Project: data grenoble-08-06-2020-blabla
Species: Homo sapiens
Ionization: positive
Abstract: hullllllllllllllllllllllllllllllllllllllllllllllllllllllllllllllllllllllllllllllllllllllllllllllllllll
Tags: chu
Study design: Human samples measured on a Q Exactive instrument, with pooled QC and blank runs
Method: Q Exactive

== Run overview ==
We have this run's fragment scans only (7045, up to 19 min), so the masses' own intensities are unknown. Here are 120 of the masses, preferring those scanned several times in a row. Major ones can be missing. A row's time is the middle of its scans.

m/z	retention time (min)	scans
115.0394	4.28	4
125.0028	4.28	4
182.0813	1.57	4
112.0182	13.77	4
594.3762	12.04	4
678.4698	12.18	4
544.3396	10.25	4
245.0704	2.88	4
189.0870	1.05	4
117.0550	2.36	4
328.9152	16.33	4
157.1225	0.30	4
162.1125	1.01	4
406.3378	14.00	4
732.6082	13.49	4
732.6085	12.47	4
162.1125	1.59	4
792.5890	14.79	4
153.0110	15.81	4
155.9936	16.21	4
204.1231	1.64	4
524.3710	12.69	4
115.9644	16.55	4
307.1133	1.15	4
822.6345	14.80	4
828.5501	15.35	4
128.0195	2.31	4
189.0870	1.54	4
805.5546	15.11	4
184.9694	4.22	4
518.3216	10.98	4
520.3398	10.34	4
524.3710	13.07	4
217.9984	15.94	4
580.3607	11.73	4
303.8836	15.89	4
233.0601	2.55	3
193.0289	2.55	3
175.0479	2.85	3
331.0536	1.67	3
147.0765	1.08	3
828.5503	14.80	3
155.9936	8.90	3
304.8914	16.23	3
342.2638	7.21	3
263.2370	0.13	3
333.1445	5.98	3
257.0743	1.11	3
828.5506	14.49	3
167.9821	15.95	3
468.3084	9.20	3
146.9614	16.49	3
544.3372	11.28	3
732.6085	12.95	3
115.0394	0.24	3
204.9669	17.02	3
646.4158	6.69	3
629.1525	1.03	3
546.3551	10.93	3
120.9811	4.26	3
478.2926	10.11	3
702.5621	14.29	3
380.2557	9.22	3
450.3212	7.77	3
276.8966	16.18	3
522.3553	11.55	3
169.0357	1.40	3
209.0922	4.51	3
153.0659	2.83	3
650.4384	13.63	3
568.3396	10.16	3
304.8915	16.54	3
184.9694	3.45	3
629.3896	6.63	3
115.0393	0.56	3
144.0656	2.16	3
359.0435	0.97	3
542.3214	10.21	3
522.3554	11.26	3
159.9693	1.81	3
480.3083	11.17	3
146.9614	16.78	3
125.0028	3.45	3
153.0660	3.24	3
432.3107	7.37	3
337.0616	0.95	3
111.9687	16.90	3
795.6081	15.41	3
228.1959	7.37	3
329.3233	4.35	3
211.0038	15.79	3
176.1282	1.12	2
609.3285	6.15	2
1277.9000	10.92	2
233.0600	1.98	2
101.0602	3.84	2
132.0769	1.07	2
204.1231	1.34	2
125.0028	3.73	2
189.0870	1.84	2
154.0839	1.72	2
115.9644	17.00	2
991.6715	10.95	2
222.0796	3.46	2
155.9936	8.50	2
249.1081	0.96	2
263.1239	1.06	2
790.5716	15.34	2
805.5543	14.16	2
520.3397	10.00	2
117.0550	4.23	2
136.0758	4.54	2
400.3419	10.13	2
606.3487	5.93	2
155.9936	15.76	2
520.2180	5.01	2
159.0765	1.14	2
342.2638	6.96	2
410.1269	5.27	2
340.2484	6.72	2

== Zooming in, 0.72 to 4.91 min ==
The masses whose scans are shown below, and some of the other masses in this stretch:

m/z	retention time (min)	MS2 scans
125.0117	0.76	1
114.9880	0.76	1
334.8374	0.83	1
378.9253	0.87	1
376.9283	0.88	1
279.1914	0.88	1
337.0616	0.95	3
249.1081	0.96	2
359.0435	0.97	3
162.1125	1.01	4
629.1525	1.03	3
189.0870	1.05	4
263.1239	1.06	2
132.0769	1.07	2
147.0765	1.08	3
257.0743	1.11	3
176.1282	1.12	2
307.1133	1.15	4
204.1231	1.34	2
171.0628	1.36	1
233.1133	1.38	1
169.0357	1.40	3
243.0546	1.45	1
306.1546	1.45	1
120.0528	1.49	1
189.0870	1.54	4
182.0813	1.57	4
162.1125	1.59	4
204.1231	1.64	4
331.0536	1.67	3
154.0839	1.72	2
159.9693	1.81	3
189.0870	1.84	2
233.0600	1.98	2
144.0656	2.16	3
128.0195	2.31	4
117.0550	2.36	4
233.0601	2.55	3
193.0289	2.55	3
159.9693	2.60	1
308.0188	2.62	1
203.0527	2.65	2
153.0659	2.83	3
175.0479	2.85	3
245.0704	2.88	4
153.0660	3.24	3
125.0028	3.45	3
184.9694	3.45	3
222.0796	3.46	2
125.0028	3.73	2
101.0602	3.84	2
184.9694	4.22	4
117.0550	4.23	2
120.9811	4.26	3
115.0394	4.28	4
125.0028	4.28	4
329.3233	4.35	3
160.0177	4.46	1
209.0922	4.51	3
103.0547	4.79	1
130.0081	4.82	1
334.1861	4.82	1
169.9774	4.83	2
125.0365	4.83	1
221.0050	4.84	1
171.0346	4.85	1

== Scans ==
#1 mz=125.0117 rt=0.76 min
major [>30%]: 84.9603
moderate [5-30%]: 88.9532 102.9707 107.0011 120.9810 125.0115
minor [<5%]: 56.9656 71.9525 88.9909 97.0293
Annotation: Reads as inorganic or metal-containing ion. Estimated probability 0.80.

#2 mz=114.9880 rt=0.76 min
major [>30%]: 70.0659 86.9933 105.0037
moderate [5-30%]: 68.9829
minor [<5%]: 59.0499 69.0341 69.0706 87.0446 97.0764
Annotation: Likely magnesium adduct ion: MgC2H3O4+. Estimated probability 0.84.

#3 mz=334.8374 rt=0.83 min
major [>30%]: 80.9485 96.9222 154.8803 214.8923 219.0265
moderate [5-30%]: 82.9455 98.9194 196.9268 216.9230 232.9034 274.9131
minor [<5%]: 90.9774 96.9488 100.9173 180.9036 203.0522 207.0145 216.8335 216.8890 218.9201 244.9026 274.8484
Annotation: Reads as inorganic or metal-containing ion. Estimated probability 0.65.

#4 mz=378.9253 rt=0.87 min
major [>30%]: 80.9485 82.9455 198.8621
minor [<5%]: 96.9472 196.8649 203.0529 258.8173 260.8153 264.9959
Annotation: Reads as inorganic or metal-containing ion. Estimated probability 0.80.

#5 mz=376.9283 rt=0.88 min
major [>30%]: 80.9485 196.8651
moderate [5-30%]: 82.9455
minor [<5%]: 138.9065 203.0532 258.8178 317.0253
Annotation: Reads as inorganic or metal-containing ion. Estimated probability 0.80.

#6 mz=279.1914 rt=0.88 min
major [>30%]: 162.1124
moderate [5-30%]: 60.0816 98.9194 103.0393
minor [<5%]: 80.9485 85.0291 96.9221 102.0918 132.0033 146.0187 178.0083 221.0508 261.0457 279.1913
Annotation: Small ions: 103.0393 C4H7O3+, 60.0816 C3H10N+.

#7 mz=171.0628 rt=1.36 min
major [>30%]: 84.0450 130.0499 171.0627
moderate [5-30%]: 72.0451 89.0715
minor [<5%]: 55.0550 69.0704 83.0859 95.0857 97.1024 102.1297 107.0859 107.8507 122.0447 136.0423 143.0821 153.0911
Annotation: Composition C6H12NaO4+; not identified further. This scan alone may not settle the call.

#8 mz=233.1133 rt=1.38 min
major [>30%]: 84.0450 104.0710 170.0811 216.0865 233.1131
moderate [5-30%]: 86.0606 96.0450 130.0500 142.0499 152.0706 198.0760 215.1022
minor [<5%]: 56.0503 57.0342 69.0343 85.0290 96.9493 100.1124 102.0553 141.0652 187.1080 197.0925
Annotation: Tentatively CC(CNC(=O)CCC(N)C(=O)O)C(=O)O (C9H16N2O5, [M+H]+). Estimated probability 0.55. Likely class: Carboxylic acids and derivatives.
Peak formulas, by exact mass: 84.0450 C4H6NO+; 86.0606 C4H8NO+; 96.0450 C5H6NO+; 104.0710 C4H10NO2+; 130.0500 C5H8NO3+; 142.0499 C6H8NO3+ (C3H9NO2 lost); 152.0706 C8H10NO2+; 170.0811 C8H12NO3+ (CH5NO2 lost); 198.0760 C9H12NO4+ (H2O + NH3 lost); 216.0865 C9H14NO5+ (NH3 lost); 233.1131 C9H17N2O5+ precursor
Chance of each structure for C9H16N2O5 [M+H]+: CC(CNC(=O)CCC(N)C(=O)O)C(=O)O 0.55; gamma-Glutamyl-GABA, NC(CCC(=O)NCCCC(=O)O)C(=O)O 0.14; something else 0.31

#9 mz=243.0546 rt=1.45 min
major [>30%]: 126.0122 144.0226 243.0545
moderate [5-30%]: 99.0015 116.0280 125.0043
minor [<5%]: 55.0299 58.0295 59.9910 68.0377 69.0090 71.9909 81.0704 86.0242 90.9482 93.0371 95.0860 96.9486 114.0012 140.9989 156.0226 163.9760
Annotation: Tentatively CON=C(C(=O)NCC=O)c1csc(N)n1 (C8H10N4O3S, [M+H]+). Estimated probability 0.62. Likely class: Azoles.
Peak formulas, by exact mass: 71.9909 C2H2NS+; 99.0015 C3H3N2S+; 116.0280 C3H6N3S+; 125.0043 C4H3N3S+•; 126.0122 C4H4N3S+; 144.0226 C4H6N3OS+ (C4H5NO2 lost); 156.0226 C5H6N3OS+ (C3H5NO2 lost); 243.0545 C8H11N4O3S+ precursor
Chance of each structure for C8H10N4O3S [M+H]+: CON=C(C(=O)NCC=O)c1csc(N)n1 0.62; something else 0.38

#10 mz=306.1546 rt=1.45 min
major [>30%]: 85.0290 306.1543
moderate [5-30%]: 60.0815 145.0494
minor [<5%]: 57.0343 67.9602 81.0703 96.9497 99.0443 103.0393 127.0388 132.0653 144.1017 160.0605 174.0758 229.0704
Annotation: Probably CAR 6:1;O3, C13H23NO7, as [M+H]+. Estimated probability 0.85.
Peak formulas, by exact mass: 60.0815 C3H10N+; 85.0290 C4H5O2+; 103.0393 C4H7O3+; 144.1017 C7H14NO2+; 145.0494 C6H9O4+; 306.1543 C13H24NO7+ precursor

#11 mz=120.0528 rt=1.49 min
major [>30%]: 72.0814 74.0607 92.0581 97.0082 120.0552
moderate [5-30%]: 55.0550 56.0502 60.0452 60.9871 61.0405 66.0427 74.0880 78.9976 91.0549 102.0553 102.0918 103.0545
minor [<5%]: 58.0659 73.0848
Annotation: Ion formula probably C8H7O+. What was isolated is the M+1 isotope of that ion.

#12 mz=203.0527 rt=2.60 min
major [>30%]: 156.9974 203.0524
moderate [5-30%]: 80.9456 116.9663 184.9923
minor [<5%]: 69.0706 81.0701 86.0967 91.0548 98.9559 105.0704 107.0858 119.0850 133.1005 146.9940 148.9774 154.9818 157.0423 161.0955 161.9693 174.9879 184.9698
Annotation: Ion formula probably C6H12NaO6+. Another ion of the same compound would help confirm this.

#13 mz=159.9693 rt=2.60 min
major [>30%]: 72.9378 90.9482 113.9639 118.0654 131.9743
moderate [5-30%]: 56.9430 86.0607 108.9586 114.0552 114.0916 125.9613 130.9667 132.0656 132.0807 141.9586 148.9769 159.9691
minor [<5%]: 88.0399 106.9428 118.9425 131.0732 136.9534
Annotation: Reads as inorganic or metal-containing ion. Estimated probability 0.80.

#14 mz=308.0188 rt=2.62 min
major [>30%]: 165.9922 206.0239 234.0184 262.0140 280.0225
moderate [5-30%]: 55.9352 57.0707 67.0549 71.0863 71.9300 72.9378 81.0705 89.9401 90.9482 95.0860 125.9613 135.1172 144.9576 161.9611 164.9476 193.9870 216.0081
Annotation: Likely iron adduct ion: FeC10H15NO5Na+. Estimated probability 0.84.

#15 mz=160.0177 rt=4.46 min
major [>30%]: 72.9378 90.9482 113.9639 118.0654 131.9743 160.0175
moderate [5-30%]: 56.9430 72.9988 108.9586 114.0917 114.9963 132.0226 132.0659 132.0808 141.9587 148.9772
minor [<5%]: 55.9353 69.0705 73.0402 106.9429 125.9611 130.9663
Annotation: Likely iron adduct ion: FeC5H12O2+. Estimated probability 0.97.

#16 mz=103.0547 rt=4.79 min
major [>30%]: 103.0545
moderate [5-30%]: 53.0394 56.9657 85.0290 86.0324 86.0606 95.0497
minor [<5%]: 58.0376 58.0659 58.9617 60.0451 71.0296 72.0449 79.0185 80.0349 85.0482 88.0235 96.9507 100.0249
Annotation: Neutral losses: CH4O to 71.0296.

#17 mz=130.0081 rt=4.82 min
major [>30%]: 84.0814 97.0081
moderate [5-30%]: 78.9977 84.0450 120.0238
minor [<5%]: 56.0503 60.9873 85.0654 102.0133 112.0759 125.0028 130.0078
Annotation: Likely aluminium adduct ion: AlC3H5NO3+. Estimated probability 0.52.

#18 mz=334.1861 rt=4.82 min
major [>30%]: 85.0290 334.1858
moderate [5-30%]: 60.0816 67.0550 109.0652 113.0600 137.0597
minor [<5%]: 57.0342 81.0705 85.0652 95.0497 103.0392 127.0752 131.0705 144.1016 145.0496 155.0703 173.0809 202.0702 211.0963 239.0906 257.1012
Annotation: A weak lead: CAR 8:1;O3, C15H27NO7, [M+H]+. Estimated probability 0.65.
Peak formulas, by exact mass: 60.0816 C3H10N+; 67.0550 C5H7+; 81.0705 C6H9+; 85.0290 C4H5O2+; 85.0652 C5H9O+; 109.0652 C7H9O+; 113.0600 C6H9O2+; 131.0705 C6H11O3+; 137.0597 C8H9O2+; 144.1016 C7H14NO2+; 145.0496 C6H9O4+; 155.0703 C8H11O3+; 173.0809 C8H13O4+; 334.1858 C15H28NO7+ precursor

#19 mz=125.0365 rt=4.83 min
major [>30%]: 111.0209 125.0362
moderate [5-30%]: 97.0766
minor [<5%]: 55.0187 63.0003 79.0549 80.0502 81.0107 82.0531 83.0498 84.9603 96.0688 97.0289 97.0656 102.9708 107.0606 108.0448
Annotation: Tentatively Dimethyl methylphosphonate, COP(C)(=O)OC (C3H9O3P, [M+H]+). Estimated probability 0.61.
Peak formulas, by exact mass: 111.0209 C2H8O3P+ (CH2 lost); 125.0362 C3H10O3P+ precursor
Chance of each structure for C3H9O3P [M+H]+: Dimethyl methylphosphonate, COP(C)(=O)OC 0.61; something else 0.39

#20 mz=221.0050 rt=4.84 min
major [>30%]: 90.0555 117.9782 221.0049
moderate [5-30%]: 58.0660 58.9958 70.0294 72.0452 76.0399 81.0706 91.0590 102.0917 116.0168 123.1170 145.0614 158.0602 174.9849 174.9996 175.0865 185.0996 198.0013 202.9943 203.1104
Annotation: Ion formula probably C6H9N2O3S2+. Estimated probability 0.53.
Peak formulas, by exact mass: 58.0660 C3H8N+; 58.9958 C2H3S+; 70.0294 C3H4NO+; 72.0452 C3H6NO+; 76.0399 C2H6NO2+; 81.0706 C6H9+; 90.0555 C3H8NO2+; 116.0168 C4H6NOS+; 117.9782 C3H4NS2+; 145.0614 C5H9N2O3+ (CS2 lost); 174.9996 C5H7N2OS2+ (CH2O2 lost); 202.9943 C6H7N2O2S2+ (H2O lost); 221.0049 C6H9N2O3S2+ precursor
Chance of each structure for C6H8N2O3S2 [M+H]+: O=C(O)CNC(=O)C1CSC(=S)N1 0.26; something else 0.74

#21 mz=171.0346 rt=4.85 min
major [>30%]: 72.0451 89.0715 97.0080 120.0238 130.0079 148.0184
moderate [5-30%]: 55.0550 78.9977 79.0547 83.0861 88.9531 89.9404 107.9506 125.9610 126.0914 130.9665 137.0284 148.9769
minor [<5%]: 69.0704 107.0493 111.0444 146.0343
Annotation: Unassigned.

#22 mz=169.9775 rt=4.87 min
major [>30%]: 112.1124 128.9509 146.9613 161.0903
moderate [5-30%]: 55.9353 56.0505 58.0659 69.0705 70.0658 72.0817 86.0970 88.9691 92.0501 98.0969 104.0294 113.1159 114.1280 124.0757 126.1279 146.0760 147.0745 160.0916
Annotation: Likely iron adduct ion: FeC4H6N2O2+. This scan alone may not settle the call. Estimated probability 0.92.

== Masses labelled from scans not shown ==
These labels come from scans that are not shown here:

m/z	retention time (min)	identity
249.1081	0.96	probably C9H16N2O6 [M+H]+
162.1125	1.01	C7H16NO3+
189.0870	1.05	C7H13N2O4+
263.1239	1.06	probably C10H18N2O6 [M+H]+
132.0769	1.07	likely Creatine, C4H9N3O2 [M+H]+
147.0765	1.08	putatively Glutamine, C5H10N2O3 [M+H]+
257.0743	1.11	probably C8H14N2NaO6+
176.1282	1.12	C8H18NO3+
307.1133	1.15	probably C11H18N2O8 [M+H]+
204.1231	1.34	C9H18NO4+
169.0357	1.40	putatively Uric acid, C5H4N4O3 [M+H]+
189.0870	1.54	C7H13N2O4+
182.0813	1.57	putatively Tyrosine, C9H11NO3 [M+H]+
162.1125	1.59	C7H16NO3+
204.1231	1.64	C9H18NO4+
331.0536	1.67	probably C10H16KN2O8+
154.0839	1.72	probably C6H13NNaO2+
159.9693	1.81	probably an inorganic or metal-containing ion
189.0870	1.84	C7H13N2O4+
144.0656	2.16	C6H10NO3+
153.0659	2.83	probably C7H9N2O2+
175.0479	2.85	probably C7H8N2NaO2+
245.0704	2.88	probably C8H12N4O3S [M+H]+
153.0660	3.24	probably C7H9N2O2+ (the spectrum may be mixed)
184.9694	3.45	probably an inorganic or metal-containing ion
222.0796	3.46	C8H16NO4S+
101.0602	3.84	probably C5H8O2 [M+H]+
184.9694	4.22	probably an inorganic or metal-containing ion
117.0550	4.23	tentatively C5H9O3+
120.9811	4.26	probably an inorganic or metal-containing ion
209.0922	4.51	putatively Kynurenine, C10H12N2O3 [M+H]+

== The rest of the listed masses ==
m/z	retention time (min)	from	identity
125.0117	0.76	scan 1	probably an inorganic or metal-containing ion
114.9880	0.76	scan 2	probably a magnesium adduct ion
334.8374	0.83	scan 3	probably an inorganic or metal-containing ion
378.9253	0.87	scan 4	probably an inorganic or metal-containing ion
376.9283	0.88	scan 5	probably an inorganic or metal-containing ion
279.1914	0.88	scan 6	no label
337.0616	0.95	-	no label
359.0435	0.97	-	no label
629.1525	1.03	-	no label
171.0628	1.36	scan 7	probably C6H12NaO4+
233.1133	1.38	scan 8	tentatively CC(CNC(=O)CCC(N)C(=O)O)C(=O)O, C9H16N2O5 [M+H]+
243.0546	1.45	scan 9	tentatively CON=C(C(=O)NCC=O)c1csc(N)n1, C8H10N4O3S [M+H]+
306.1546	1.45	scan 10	likely CAR 6:1;O3, C13H23NO7 [M+H]+
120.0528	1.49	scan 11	perhaps an isotope peak of C8H7O+
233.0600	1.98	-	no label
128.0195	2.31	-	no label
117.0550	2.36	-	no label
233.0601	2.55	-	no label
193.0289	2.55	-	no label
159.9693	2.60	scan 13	probably an inorganic or metal-containing ion
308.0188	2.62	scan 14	probably an iron adduct ion
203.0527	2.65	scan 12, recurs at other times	tentatively C6H12NaO6+ (perhaps background, or a peak's tail)
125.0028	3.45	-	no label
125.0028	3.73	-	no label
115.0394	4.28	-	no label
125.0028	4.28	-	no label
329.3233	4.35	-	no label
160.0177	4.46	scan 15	probably an iron adduct ion
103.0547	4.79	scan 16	no label
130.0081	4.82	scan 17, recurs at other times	probably an aluminium adduct ion (perhaps background, or a peak's tail)
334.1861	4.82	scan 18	tentatively CAR 8:1;O3, C15H27NO7 [M+H]+
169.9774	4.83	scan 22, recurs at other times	probably an iron adduct ion (perhaps background, or a peak's tail)
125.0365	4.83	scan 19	tentatively Dimethyl methylphosphonate, C3H9O3P [M+H]+, usually a lab contaminant
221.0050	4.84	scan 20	tentatively C6H9N2O3S2+
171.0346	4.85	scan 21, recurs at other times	no label (perhaps background, or a peak's tail)